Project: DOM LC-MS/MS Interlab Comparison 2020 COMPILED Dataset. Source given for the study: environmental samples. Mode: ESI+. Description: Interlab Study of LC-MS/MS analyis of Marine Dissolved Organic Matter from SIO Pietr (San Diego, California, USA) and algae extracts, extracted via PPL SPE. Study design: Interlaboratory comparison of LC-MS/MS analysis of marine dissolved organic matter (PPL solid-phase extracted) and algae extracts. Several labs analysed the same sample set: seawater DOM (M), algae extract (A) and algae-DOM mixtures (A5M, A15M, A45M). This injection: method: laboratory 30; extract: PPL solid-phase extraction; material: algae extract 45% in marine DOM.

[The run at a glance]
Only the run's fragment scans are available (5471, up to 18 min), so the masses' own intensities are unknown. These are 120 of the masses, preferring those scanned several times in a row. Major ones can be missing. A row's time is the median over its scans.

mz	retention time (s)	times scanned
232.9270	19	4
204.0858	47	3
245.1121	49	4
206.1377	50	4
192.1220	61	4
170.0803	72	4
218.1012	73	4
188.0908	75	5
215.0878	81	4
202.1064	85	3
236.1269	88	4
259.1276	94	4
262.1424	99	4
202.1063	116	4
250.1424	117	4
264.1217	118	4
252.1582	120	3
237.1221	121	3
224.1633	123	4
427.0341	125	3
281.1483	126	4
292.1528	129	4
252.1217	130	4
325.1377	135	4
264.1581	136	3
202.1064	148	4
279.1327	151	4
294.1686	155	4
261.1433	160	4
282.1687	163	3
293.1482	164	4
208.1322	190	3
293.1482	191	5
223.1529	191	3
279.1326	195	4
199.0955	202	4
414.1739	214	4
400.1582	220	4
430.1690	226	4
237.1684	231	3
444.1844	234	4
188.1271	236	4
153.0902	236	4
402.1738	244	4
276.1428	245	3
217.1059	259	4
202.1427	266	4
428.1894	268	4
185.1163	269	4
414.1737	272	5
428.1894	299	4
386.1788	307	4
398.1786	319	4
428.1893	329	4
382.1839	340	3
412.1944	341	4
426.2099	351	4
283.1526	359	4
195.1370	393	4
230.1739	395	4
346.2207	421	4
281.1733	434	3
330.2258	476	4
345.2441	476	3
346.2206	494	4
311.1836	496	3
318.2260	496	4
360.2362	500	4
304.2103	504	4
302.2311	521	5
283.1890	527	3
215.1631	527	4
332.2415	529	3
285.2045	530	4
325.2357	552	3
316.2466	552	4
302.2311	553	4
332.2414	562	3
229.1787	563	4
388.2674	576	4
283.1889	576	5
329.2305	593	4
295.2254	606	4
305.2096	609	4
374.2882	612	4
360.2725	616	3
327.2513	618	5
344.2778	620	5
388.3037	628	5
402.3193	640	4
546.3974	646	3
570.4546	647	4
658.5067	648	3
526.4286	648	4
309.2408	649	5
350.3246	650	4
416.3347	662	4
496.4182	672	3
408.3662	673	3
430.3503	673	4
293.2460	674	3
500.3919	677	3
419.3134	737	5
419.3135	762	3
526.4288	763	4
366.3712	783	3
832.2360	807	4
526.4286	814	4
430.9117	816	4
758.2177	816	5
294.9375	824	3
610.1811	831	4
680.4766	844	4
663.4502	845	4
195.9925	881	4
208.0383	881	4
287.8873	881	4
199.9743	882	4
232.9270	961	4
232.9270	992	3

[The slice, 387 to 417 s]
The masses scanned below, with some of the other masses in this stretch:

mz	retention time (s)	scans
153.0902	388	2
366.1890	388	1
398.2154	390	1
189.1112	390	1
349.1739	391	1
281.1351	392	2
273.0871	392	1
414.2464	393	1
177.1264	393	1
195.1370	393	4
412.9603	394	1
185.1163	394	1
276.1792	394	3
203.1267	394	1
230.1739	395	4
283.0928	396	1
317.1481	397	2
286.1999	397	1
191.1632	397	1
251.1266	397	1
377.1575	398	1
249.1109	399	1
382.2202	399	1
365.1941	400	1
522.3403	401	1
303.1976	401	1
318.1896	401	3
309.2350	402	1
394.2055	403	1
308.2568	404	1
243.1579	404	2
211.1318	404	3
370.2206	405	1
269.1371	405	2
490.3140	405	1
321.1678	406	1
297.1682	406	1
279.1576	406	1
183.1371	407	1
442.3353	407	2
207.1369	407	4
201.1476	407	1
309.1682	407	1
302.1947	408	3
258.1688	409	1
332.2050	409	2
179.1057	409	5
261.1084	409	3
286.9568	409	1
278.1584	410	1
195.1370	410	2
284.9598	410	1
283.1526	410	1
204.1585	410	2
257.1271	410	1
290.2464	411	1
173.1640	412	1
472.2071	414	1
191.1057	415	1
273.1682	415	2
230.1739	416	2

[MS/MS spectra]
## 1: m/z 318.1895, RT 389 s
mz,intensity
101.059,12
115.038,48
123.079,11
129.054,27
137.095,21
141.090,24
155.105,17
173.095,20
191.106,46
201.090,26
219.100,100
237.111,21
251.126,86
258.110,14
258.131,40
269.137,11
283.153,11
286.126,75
Ion C15H28NO6+, likely [M+NH4]+ of C15H24O6; structure open. Estimated probability 0.99.
Annotated peaks:
  m/z 101.059 C5H9O2+
  m/z 115.038 C5H7O3+
  m/z 123.079 C8H11O+ (C7H17NO5 lost)
  m/z 129.054 C6H9O3+ (C9H19NO3 lost)
  m/z 137.095 C9H13O+ (C6H15NO5 lost)
  m/z 141.090 C8H13O2+ (C7H15NO4 lost)
  m/z 155.105 C9H15O2+ (C6H13NO4 lost)
  m/z 173.095 C12H13O+
  m/z 191.106 C12H15O2+
  m/z 201.090 C13H13O2+
  m/z 219.100 C13H15O3+
  m/z 237.111 C13H17O4+
  m/z 251.126 C14H19O4+
  m/z 269.137 C14H21O5+
  m/z 283.153 C15H23O5+ (H2O + NH3 lost)

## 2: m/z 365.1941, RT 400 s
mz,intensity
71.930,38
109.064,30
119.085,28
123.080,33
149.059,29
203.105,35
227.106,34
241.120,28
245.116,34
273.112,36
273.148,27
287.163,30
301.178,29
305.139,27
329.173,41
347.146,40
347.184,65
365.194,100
Ion formula C20H29O6+; adduct and structure open. Estimated probability 0.99.
Annotated peaks:
  m/z 109.064 C7H9O+
  m/z 119.085 C9H11+
  m/z 123.080 C8H11O+
  m/z 149.059 C9H9O2+
  m/z 203.105 C13H15O2+ (C7H14O4 lost)
  m/z 245.116 C15H17O3+ (C5H12O3 lost)
  m/z 273.148 C17H21O3+ (C3H8O3 lost)
  m/z 287.163 C18H23O3+ (C2H6O3 lost)
  m/z 301.178 C19H25O3+ (CH2O2 + H2O lost)
  m/z 329.173 C20H25O4+ (2 H2O lost)
  m/z 347.184 C20H27O5+ (H2O lost)
  m/z 365.194 precursor

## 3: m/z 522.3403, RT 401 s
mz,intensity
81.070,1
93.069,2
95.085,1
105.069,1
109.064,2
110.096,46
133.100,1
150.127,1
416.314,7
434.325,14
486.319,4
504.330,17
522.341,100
Ion formula C29H48NO7+; adduct and structure open. Estimated probability 0.99.
Annotated peaks:
  m/z 110.096 C7H12N+
  m/z 416.314 C26H42NO3+ (C3H6O4 lost)
  m/z 434.325 C26H44NO4+ (C3H4O3 lost)
  m/z 486.319 C29H44NO5+ (2 H2O lost)
  m/z 504.330 C29H46NO6+ (H2O lost)
  m/z 522.341 precursor

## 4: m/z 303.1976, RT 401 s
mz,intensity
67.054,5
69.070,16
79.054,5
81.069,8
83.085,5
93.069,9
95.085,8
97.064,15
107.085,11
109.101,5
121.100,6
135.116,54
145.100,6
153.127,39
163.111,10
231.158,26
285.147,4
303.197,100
Small ions: 153.127 C10H17O+, 109.101 C8H13+, 97.064 C6H9O+, 95.085 C7H11+, 93.069 C7H9+, 83.085 C6H11+, 81.069 C6H9+, 79.054 C6H7+, 69.070 C5H9+, 67.054 C5H7+.

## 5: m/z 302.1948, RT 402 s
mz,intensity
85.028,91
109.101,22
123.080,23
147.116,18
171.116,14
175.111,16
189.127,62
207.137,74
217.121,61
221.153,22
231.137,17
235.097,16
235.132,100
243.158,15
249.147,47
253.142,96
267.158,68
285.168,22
[M+H]+ of CAR 8:1;O, C15H27NO5 (rule-based lipid annotation).
Annotated peaks:
  m/z 85.028 C4H5O2+
  m/z 109.101 C8H13+ (C7H15NO5 lost)
  m/z 123.080 C8H11O+ (C7H17NO4 lost)
  m/z 147.116 C11H15+
  m/z 171.116 C13H15+
  m/z 175.111 C12H15O+
  m/z 189.127 C13H17O+
  m/z 207.137 C13H19O2+
  m/z 217.121 C14H17O2+
  m/z 221.153 C14H21O2+
  m/z 231.137 C15H19O2+
  m/z 235.132 C14H19O3+
  m/z 243.158 C13H23O4+ (C2H5NO lost)
  m/z 249.147 C15H21O3+ (2 H2O + NH3 lost)
  m/z 253.142 C14H21O4+
  m/z 267.158 C15H23O4+ (H2O + NH3 lost)
  m/z 285.168 C15H25O5+ (NH3 lost)

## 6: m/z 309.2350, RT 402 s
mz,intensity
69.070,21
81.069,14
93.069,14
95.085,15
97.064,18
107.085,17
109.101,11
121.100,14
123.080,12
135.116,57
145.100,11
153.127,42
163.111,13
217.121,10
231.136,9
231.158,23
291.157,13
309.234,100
Small ions: 135.116 C10H15+, 121.100 C9H13+, 109.101 C8H13+, 107.085 C8H11+, 97.064 C6H9O+, 95.085 C7H11+, 93.069 C7H9+, 81.069 C6H9+, 69.070 C5H9+.

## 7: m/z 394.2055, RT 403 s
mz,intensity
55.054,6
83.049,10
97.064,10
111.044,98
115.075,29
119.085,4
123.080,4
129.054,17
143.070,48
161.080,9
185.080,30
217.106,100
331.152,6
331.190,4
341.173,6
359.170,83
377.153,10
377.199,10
Ion C17H32NO9+, likely [M+NH4]+ of C17H28O9; structure open. Estimated probability 0.99.
Annotated peaks:
  m/z 55.054 C4H7+
  m/z 83.049 C5H7O+
  m/z 97.064 C6H9O+
  m/z 111.044 C6H7O2+
  m/z 115.075 C6H11O2+
  m/z 123.080 C8H11O+
  m/z 129.054 C6H9O3+
  m/z 143.070 C7H11O3+
  m/z 161.080 C7H13O4+
  m/z 185.080 C9H13O4+
  m/z 217.106 C10H17O5+ (C7H15NO4 lost)

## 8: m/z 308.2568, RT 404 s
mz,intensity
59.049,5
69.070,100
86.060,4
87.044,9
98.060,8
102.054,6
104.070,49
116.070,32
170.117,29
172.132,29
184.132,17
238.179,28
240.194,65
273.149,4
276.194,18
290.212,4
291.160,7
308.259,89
Precursor loses C5H8 to 240.194. Formula candidates: C19H34NO2+ 0.85. Under C19H34NO2+: peaks explained: 240.194 C14H26NO2+, 238.179 C14H24NO2+, 184.132 C10H18NO2+, 172.132 C9H18NO2+, 170.117 C9H16NO2+, 87.044 C4H7O2+, 69.070 C5H9+, 59.049 C3H7O+.

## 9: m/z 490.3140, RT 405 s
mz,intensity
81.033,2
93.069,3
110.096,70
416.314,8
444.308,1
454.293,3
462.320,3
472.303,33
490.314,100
Ion formula C28H44NO6+; adduct and structure open. Estimated probability 1.00.
Annotated peaks:
  m/z 110.096 C7H12N+
  m/z 416.314 C26H42NO3+ (C2H2O3 lost)
  m/z 472.303 C28H42NO5+ (H2O lost)
  m/z 490.314 precursor

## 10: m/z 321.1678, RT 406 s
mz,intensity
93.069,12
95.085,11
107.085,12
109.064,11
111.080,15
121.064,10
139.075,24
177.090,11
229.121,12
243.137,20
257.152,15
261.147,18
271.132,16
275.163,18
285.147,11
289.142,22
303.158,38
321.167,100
Ion formula C18H25O5+; adduct and structure open. Estimated probability 0.97.
Annotated peaks:
  m/z 93.069 C7H9+
  m/z 95.085 C7H11+
  m/z 107.085 C8H11+
  m/z 109.064 C7H9O+
  m/z 111.080 C7H11O+
  m/z 121.064 C8H9O+
  m/z 139.075 C8H11O2+ (C10H14O3 lost)
  m/z 177.090 C11H13O2+ (C7H12O3 lost)
  m/z 229.121 C15H17O2+ (C3H8O3 lost)
  m/z 243.137 C16H19O2+ (C2H6O3 lost)
  m/z 257.152 C17H21O2+ (CH2O2 + H2O lost)
  m/z 261.147 C16H21O3+ (C2H4O2 lost)
  m/z 271.132 C17H19O3+
  m/z 275.163 C17H23O3+ (CH2O2 lost)
  m/z 285.147 C18H21O3+ (2 H2O lost)
  m/z 289.142 C17H21O4+ (CH4O lost)
  m/z 303.158 C18H23O4+ (H2O lost)
  m/z 321.167 precursor

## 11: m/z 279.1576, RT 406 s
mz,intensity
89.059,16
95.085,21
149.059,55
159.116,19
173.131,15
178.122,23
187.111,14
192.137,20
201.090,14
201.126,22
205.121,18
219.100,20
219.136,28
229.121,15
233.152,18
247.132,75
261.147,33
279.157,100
Ion formula C16H23O4+; adduct and structure open. Estimated probability 1.00.
Annotated peaks:
  m/z 95.085 C7H11+ (C9H12O4 lost)
  m/z 149.059 C9H9O2+ (C7H14O2 lost)
  m/z 159.116 C12H15+ (C4H8O4 lost)
  m/z 173.131 C13H17+ (C3H6O4 lost)
  m/z 187.111 C13H15O+ (C3H8O3 lost)
  m/z 201.090 C13H13O2+
  m/z 201.126 C14H17O+ (C2H6O3 lost)
  m/z 205.121 C13H17O2+ (C3H6O2 lost)
  m/z 219.100 C13H15O3+ (C3H8O lost)
  m/z 219.136 C14H19O2+ (C2H4O2 lost)
  m/z 229.121 C15H17O2+
  m/z 233.152 C15H21O2+ (CH2O2 lost)
  m/z 247.132 C15H19O3+ (CH4O lost)
  m/z 261.147 C16H21O3+ (H2O lost)
  m/z 279.157 precursor

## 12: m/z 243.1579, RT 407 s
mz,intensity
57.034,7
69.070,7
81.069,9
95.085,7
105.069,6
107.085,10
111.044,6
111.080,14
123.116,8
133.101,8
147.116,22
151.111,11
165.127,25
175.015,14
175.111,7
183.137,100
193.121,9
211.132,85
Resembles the [M+H]+ spectrum of Methyl jasmonate (CCC=CCC1C(=O)CCC1CC(=O)OC, m/z 225.1485); the precursor differs by +H2O. That gives C13H23O4+. The formula is firmer than the structure.
Annotated peaks:
  m/z 57.034 C3H5O+ (C10H18O3 lost)
  m/z 69.070 C5H9+ (C8H14O4 lost)
  m/z 81.069 C6H9+ (C7H14O4 lost)
  m/z 95.085 C7H11+ (C6H12O4 lost)
  m/z 105.069 C8H9+
  m/z 107.085 C8H11+ (C5H12O4 lost)
  m/z 111.080 C7H11O+ (C6H12O3 lost)
  m/z 123.116 C9H15+ (C4H8O4 lost)
  m/z 133.101 C10H13+
  m/z 147.116 C11H15+
  m/z 151.111 C10H15O+ (C3H8O3 lost)
  m/z 165.127 C11H17O+ (C2H6O3 lost)
  m/z 175.111 C12H15O+
  m/z 183.137 C11H19O2+ (C2H4O2 lost)
  m/z 193.121 C12H17O2+
  m/z 211.132 C12H19O3+ (CH4O lost)

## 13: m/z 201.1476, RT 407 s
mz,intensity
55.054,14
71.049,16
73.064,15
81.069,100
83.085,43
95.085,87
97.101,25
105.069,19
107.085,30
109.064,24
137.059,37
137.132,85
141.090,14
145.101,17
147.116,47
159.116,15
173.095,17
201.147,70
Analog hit: FA 12:2;O2 | [M+H]+ | delta -27.9949 | -CO. Likely C11H20O3, observed as [M+H]+. The formula is firmer than the structure.
Annotated peaks:
  m/z 55.054 C4H7+ (C7H14O3 lost)
  m/z 71.049 C4H7O+ (C7H14O2 lost)
  m/z 73.064 C4H9O+ (C7H12O2 lost)
  m/z 81.069 C6H9+ (C5H12O3 lost)
  m/z 83.085 C6H11+ (C5H10O3 lost)
  m/z 95.085 C7H11+ (C4H10O3 lost)
  m/z 105.069 C8H9+
  m/z 107.085 C8H11+
  m/z 109.064 C7H9O+
  m/z 137.132 C10H17+ (CH2O2 + H2O lost)
  m/z 141.090 C8H13O2+ (C3H8O lost)
  m/z 147.116 C11H15+ (3 H2O lost)
  m/z 201.147 precursor

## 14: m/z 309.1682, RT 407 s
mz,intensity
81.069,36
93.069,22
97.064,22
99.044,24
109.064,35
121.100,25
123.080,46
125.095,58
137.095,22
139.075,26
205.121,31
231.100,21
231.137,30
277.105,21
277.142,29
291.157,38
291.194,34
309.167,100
Ion formula C17H25O5+; adduct and structure open. Estimated probability 0.99.
Annotated peaks:
  m/z 81.069 C6H9+
  m/z 93.069 C7H9+
  m/z 97.064 C6H9O+
  m/z 99.044 C5H7O2+
  m/z 109.064 C7H9O+
  m/z 121.100 C9H13+ (C8H12O5 lost)
  m/z 123.080 C8H11O+ (C9H14O4 lost)
  m/z 125.095 C8H13O+ (C9H12O4 lost)
  m/z 137.095 C9H13O+ (C8H12O4 lost)
  m/z 139.075 C8H11O2+ (C9H14O3 lost)
  m/z 205.121 C13H17O2+ (C4H8O3 lost)
  m/z 231.100 C14H15O3+
  m/z 231.137 C15H19O2+ (C2H6O3 lost)
  m/z 277.142 C16H21O4+ (CH4O lost)
  m/z 291.157 C17H23O4+ (H2O lost)
  m/z 309.167 precursor

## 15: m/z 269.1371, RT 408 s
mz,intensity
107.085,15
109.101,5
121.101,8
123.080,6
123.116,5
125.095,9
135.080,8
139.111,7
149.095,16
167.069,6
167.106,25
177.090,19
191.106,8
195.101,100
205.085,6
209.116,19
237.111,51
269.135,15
Ion formula C14H21O5+; adduct and structure open. Estimated probability 1.00.
Annotated peaks:
  m/z 107.085 C8H11+ (C6H10O5 lost)
  m/z 109.101 C8H13+ (C6H8O5 lost)
  m/z 121.101 C9H13+ (C5H8O5 lost)
  m/z 123.080 C8H11O+ (C6H10O4 lost)
  m/z 123.116 C9H15+ (C5H6O5 lost)
  m/z 125.095 C8H13O+ (C6H8O4 lost)
  m/z 135.080 C9H11O+ (C5H10O4 lost)
  m/z 139.111 C9H15O+ (C5H6O4 lost)
  m/z 149.095 C10H13O+ (C4H8O4 lost)
  m/z 167.069 C9H11O3+ (C5H10O2 lost)
  m/z 167.106 C10H15O2+ (C4H6O3 lost)
  m/z 177.090 C11H13O2+ (C3H8O3 lost)
  m/z 191.106 C12H15O2+ (C2H6O3 lost)
  m/z 195.101 C11H15O3+ (C3H6O2 lost)
  m/z 205.085 C12H13O3+
  m/z 209.116 C12H17O3+ (C2H4O2 lost)
  m/z 237.111 C13H17O4+ (CH4O lost)
  m/z 269.135 precursor

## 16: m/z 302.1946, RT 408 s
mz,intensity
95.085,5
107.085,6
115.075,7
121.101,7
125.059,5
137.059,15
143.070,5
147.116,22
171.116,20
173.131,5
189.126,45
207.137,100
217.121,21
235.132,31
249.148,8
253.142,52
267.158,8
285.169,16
Ion formula C15H28NO5+; adduct and structure open. Estimated probability 1.00.
Annotated peaks:
  m/z 95.085 C7H11+
  m/z 107.085 C8H11+ (C7H17NO5 lost)
  m/z 115.075 C6H11O2+ (C9H17NO3 lost)
  m/z 121.101 C9H13+ (C6H15NO5 lost)
  m/z 125.059 C7H9O2+ (C8H19NO3 lost)
  m/z 137.059 C8H9O2+
  m/z 143.070 C7H11O3+ (C8H17NO2 lost)
  m/z 147.116 C11H15+
  m/z 171.116 C13H15+
  m/z 173.131 C13H17+
  m/z 189.126 C13H17O+
  m/z 207.137 C13H19O2+
  m/z 217.121 C14H17O2+
  m/z 235.132 C14H19O3+
  m/z 249.148 C15H21O3+ (2 H2O + NH3 lost)
  m/z 253.142 C14H21O4+
  m/z 267.158 C15H23O4+ (H2O + NH3 lost)
  m/z 285.169 C15H25O5+ (NH3 lost)

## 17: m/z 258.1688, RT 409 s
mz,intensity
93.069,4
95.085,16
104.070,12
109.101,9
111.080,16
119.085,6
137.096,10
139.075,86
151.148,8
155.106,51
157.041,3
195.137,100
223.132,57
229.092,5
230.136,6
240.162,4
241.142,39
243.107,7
Ion formula C13H24NO4+; adduct and structure open. Estimated probability 1.00.
Annotated peaks:
  m/z 95.085 C7H11+ (C6H13NO4 lost)
  m/z 109.101 C8H13+ (C5H11NO4 lost)
  m/z 111.080 C7H11O+ (C6H13NO3 lost)
  m/z 119.085 C9H11+
  m/z 137.096 C9H13O+ (C4H11NO3 lost)
  m/z 139.075 C8H11O2+ (C5H13NO2 lost)
  m/z 151.148 C11H19+ (C2H5NO4 lost)
  m/z 155.106 C9H15O2+ (C4H9NO2 lost)
  m/z 195.137 C12H19O2+ (CH5NO2 lost)
  m/z 223.132 C13H19O3+ (H2O + NH3 lost)
  m/z 241.142 C13H21O4+ (NH3 lost)

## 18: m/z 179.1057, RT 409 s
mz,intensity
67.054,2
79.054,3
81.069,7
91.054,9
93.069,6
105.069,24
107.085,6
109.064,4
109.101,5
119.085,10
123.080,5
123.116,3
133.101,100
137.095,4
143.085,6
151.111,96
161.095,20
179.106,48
Ion formula C11H15O2+; adduct and structure open. Estimated probability 1.00.
Annotated peaks:
  m/z 81.069 C6H9+ (C5H6O2 lost)
  m/z 91.054 C7H7+ (C4H8O2 lost)
  m/z 93.069 C7H9+ (C4H6O2 lost)
  m/z 105.069 C8H9+ (C3H6O2 lost)
  m/z 107.085 C8H11+ (C3H4O2 lost)
  m/z 109.064 C7H9O+ (C4H6O lost)
  m/z 109.101 C8H13+ (C3H2O2 lost)
  m/z 119.085 C9H11+ (C2H4O2 lost)
  m/z 123.080 C8H11O+ (C3H4O lost)
  m/z 133.101 C10H13+ (CH2O2 lost)
  m/z 137.095 C9H13O+ (C2H2O lost)
  m/z 143.085 C11H11+ (2 H2O lost)
  m/z 151.111 C10H15O+ (CO lost)
  m/z 161.095 C11H13O+ (H2O lost)
  m/z 179.106 precursor

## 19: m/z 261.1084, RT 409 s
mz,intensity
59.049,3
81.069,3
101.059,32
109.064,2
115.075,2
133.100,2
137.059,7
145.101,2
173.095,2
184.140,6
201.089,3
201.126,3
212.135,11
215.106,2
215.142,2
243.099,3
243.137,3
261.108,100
Ion C13H18NaO4+, likely [M+Na]+ of C13H18O4; structure open. Estimated probability 0.93.
Annotated peaks:
  m/z 59.049 C3H7O+
  m/z 81.069 C6H9+ (C7H9NaO4 lost)
  m/z 101.059 C5H9O2+ (C8H9NaO2 lost)
  m/z 109.064 C7H9O+ (C6H9NaO3 lost)
  m/z 115.075 C6H11O2+ (C7H7NaO2 lost)
  m/z 133.100 C10H13+ (C3H5NaO4 lost)
  m/z 137.059 C8H9O2+ (C5H9NaO2 lost)
  m/z 145.101 C11H13+ (C2H5NaO4 lost)
  m/z 173.095 C12H13O+
  m/z 201.089 C13H13O2+
  m/z 261.108 precursor

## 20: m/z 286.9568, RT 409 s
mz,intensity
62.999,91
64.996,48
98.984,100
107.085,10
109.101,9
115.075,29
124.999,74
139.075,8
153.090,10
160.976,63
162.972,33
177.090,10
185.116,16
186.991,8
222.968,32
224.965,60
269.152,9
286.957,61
Tentatively Tris(2-chloroethyl) phosphate, O=P(OCCCl)(OCCCl)OCCCl or a related isomer (C6H12Cl3O4P, [M+H]+). The selected precursor is its M+2 isotope peak. Estimated probability 0.53.

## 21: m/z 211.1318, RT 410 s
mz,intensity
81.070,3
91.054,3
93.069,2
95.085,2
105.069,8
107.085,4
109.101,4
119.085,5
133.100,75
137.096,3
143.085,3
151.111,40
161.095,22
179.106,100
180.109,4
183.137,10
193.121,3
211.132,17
Level 3: related to the [M+H]+ ion of Methyl jasmonate, CCC=CCC1C(=O)CCC1CC(=O)OC, with -CH2 (-14.0157 Da). Formula C12H18O3, [M+H]+. Probably one CH2 fewer (demethylated form or lower homolog); the site is not known. Treat the relationship as a lead only.
Annotated peaks:
  m/z 81.070 C6H9+ (C6H10O3 lost)
  m/z 91.054 C7H7+ (C5H12O3 lost)
  m/z 93.069 C7H9+ (C5H10O3 lost)
  m/z 95.085 C7H11+ (C5H8O3 lost)
  m/z 105.069 C8H9+ (C4H10O3 lost)
  m/z 107.085 C8H11+ (C4H8O3 lost)
  m/z 109.101 C8H13+ (C4H6O3 lost)
  m/z 119.085 C9H11+ (C3H8O3 lost)
  m/z 133.100 C10H13+ (C2H6O3 lost)
  m/z 137.096 C9H13O+ (C3H6O2 lost)
  m/z 151.111 C10H15O+ (C2H4O2 lost)
  m/z 161.095 C11H13O+
  m/z 179.106 C11H15O2+ (CH4O lost)
  m/z 193.121 C12H17O2+ (H2O lost)
  m/z 211.132 precursor

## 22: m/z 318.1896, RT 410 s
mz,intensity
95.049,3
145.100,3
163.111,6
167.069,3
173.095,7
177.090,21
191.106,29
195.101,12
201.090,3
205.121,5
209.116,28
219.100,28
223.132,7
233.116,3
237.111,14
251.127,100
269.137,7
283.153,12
Ion C15H28NO6+, likely [M+NH4]+ of C15H24O6; structure open. Estimated probability 0.99.
Annotated peaks:
  m/z 163.111 C11H15O+
  m/z 173.095 C12H13O+
  m/z 191.106 C12H15O2+
  m/z 205.121 C13H17O2+
  m/z 209.116 C12H17O3+
  m/z 219.100 C13H15O3+
  m/z 223.132 C13H19O3+
  m/z 237.111 C13H17O4+
  m/z 251.127 C14H19O4+
  m/z 269.137 C14H21O5+
  m/z 283.153 C15H23O5+ (H2O + NH3 lost)

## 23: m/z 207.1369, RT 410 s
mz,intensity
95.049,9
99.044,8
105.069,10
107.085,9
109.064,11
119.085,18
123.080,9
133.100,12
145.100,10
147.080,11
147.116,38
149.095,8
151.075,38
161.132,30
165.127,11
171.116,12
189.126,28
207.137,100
Ion formula C13H19O2+; adduct and structure open. Estimated probability 1.00.
Annotated peaks:
  m/z 95.049 C6H7O+ (C7H12O lost)
  m/z 99.044 C5H7O2+ (C8H12 lost)
  m/z 105.069 C8H9+ (C5H10O2 lost)
  m/z 107.085 C8H11+ (C5H8O2 lost)
  m/z 109.064 C7H9O+ (C6H10O lost)
  m/z 119.085 C9H11+ (C4H8O2 lost)
  m/z 123.080 C8H11O+ (C5H8O lost)
  m/z 133.100 C10H13+ (C3H6O2 lost)
  m/z 145.100 C11H13+ (C2H6O2 lost)
  m/z 147.080 C10H11O+ (C3H8O lost)
  m/z 147.116 C11H15+ (C2H4O2 lost)
  m/z 149.095 C10H13O+ (C3H6O lost)
  m/z 151.075 C9H11O2+ (C4H8 lost)
  m/z 161.132 C12H17+ (CH2O2 lost)
  m/z 165.127 C11H17O+ (C2H2O lost)
  m/z 171.116 C13H15+ (2 H2O lost)
  m/z 189.126 C13H17O+ (H2O lost)
  m/z 207.137 precursor

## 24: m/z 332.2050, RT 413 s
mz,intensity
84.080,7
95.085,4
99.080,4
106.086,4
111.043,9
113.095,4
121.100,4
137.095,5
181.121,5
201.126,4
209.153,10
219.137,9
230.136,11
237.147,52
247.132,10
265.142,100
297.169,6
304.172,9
Ion C16H30NO6+, likely [M+NH4]+ of C16H26O6; structure open. Estimated probability 0.97.
Annotated peaks:
  m/z 99.080 C6H11O+
  m/z 111.043 C6H7O2+
  m/z 113.095 C7H13O+
  m/z 137.095 C9H13O+ (C7H17NO5 lost)
  m/z 181.121 C11H17O2+ (C5H13NO4 lost)
  m/z 209.153 C13H21O2+ (C3H9NO4 lost)
  m/z 219.137 C14H19O2+
  m/z 237.147 C14H21O3+
  m/z 247.132 C15H19O3+
  m/z 265.142 C15H21O4+
  m/z 297.169 C16H25O5+ (H2O + NH3 lost)

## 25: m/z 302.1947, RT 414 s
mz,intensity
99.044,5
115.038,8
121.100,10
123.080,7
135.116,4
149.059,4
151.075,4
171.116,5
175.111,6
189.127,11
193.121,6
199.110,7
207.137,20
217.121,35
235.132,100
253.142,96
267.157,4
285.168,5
Ion formula C15H28NO5+; adduct and structure open. Estimated probability 1.00.
Annotated peaks:
  m/z 99.044 C5H7O2+
  m/z 115.038 C5H7O3+ (C10H21NO2 lost)
  m/z 121.100 C9H13+ (C6H15NO5 lost)
  m/z 123.080 C8H11O+ (C7H17NO4 lost)
  m/z 135.116 C10H15+ (C5H13NO5 lost)
  m/z 149.059 C9H9O2+
  m/z 171.116 C13H15+
  m/z 175.111 C12H15O+
  m/z 189.127 C13H17O+
  m/z 193.121 C12H17O2+
  m/z 199.110 C14H15O+
  m/z 207.137 C13H19O2+
  m/z 217.121 C14H17O2+
  m/z 235.132 C14H19O3+
  m/z 253.142 C14H21O4+
  m/z 267.157 C15H23O4+ (H2O + NH3 lost)
  m/z 285.168 C15H25O5+ (NH3 lost)

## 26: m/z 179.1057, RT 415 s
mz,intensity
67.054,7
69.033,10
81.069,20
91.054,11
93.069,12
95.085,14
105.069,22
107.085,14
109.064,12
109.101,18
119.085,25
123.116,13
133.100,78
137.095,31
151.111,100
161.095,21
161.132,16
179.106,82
Ion formula C11H15O2+; adduct and structure open. Estimated probability 1.00.
Annotated peaks:
  m/z 67.054 C5H7+ (C6H8O2 lost)
  m/z 69.033 C4H5O+ (C7H10O lost)
  m/z 81.069 C6H9+ (C5H6O2 lost)
  m/z 91.054 C7H7+ (C4H8O2 lost)
  m/z 93.069 C7H9+ (C4H6O2 lost)
  m/z 95.085 C7H11+ (C4H4O2 lost)
  m/z 105.069 C8H9+ (C3H6O2 lost)
  m/z 107.085 C8H11+ (C3H4O2 lost)
  m/z 109.064 C7H9O+ (C4H6O lost)
  m/z 109.101 C8H13+ (C3H2O2 lost)
  m/z 119.085 C9H11+ (C2H4O2 lost)
  m/z 123.116 C9H15+ (C2O2 lost)
  m/z 133.100 C10H13+ (CH2O2 lost)
  m/z 137.095 C9H13O+ (C2H2O lost)
  m/z 151.111 C10H15O+ (CO lost)
  m/z 161.095 C11H13O+ (H2O lost)
  m/z 179.106 precursor

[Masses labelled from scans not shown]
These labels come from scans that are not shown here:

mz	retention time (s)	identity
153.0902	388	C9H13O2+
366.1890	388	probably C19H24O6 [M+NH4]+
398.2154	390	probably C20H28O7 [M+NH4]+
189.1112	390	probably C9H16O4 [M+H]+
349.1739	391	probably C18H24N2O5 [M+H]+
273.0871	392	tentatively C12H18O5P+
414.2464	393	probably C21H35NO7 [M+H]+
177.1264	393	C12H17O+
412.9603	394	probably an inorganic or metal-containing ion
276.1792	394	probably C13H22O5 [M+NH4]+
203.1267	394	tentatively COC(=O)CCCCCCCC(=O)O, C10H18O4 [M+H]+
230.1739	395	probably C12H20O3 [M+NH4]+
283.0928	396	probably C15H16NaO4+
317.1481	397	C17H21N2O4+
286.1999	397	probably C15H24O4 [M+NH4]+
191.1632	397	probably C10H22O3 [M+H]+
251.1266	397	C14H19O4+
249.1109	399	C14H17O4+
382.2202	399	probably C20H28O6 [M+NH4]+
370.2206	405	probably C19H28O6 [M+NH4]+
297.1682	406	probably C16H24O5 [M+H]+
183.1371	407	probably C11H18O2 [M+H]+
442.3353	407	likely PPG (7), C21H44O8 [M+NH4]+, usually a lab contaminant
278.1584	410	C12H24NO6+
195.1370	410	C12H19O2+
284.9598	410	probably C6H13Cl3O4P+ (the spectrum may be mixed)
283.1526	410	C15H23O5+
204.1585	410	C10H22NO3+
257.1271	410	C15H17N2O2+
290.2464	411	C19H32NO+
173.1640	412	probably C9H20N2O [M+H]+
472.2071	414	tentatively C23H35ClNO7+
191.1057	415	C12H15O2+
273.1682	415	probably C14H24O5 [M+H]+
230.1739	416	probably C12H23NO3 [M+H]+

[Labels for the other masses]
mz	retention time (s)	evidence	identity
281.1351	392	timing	probably [M+Na]+ of the molecule that gives 276.1792 (C13H22O5)
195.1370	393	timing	probably [M+H-H2O]+ of the molecule that gives 230.1739 (C12H20O3)
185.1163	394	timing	probably [M+H-H2O]+ of the molecule that gives 203.1267 (tentatively COC(=O)CCCCCCCC(=O)O)
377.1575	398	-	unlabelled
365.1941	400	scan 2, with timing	probably [M+H]+ of the molecule that gives 382.2202 (C20H28O6)
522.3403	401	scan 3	C29H48NO7+
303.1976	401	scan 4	unlabelled
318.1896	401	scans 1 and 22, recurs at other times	probably C15H24O6 [M+NH4]+ (perhaps background, or a peak's tail)
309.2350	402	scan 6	unlabelled
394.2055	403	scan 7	probably C17H28O9 [M+NH4]+
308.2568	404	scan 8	unlabelled
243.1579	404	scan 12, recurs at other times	C13H23O4+ (perhaps background, or a peak's tail)
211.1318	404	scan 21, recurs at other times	probably C12H18O3 [M+H]+ (perhaps background, or a peak's tail)
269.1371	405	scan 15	C14H21O5+
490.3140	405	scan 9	C28H44NO6+
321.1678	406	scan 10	C18H25O5+
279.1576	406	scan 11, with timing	probably [M+H-H2O]+ of the molecule that gives 297.1682 (C16H24O5)
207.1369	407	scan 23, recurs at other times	C13H19O2+ (perhaps background, or a peak's tail)
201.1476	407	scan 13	probably C11H20O3 [M+H]+
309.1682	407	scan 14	C17H25O5+
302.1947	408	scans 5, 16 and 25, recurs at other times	CAR 8:1;O, C15H27NO5 [M+H]+ (perhaps background, or a peak's tail)
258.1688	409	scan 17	C13H24NO4+
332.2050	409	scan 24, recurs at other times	probably C16H26O6 [M+NH4]+ (perhaps background, or a peak's tail)
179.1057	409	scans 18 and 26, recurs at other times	C11H15O2+ (perhaps background, or a peak's tail)
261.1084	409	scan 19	probably C13H18O4 [M+Na]+
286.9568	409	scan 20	perhaps an isotope peak of C6H13Cl3O4P+

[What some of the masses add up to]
- At 394 s, 2 masses probably come from one molecule, C13H22O5: 276.1792 [M+NH4]+ and 281.1351 [M+Na]+.
- At 394 s, 2 masses probably come from one molecule, tentatively COC(=O)CCCCCCCC(=O)O (C10H18O4): 203.1267 [M+H]+ and 185.1163 [M+H-H2O]+.
- At 395 s, 2 masses probably come from one molecule, C12H20O3: 230.1739 [M+NH4]+ and 195.1370 [M+H-H2O]+.
- At 399 s, 2 masses probably come from one molecule, C20H28O6: 382.2202 [M+NH4]+ and 365.1941 [M+H]+.
- At 406 s, 2 masses probably come from one molecule, C16H24O5: 297.1682 [M+H]+ and 279.1576 [M+H-H2O]+.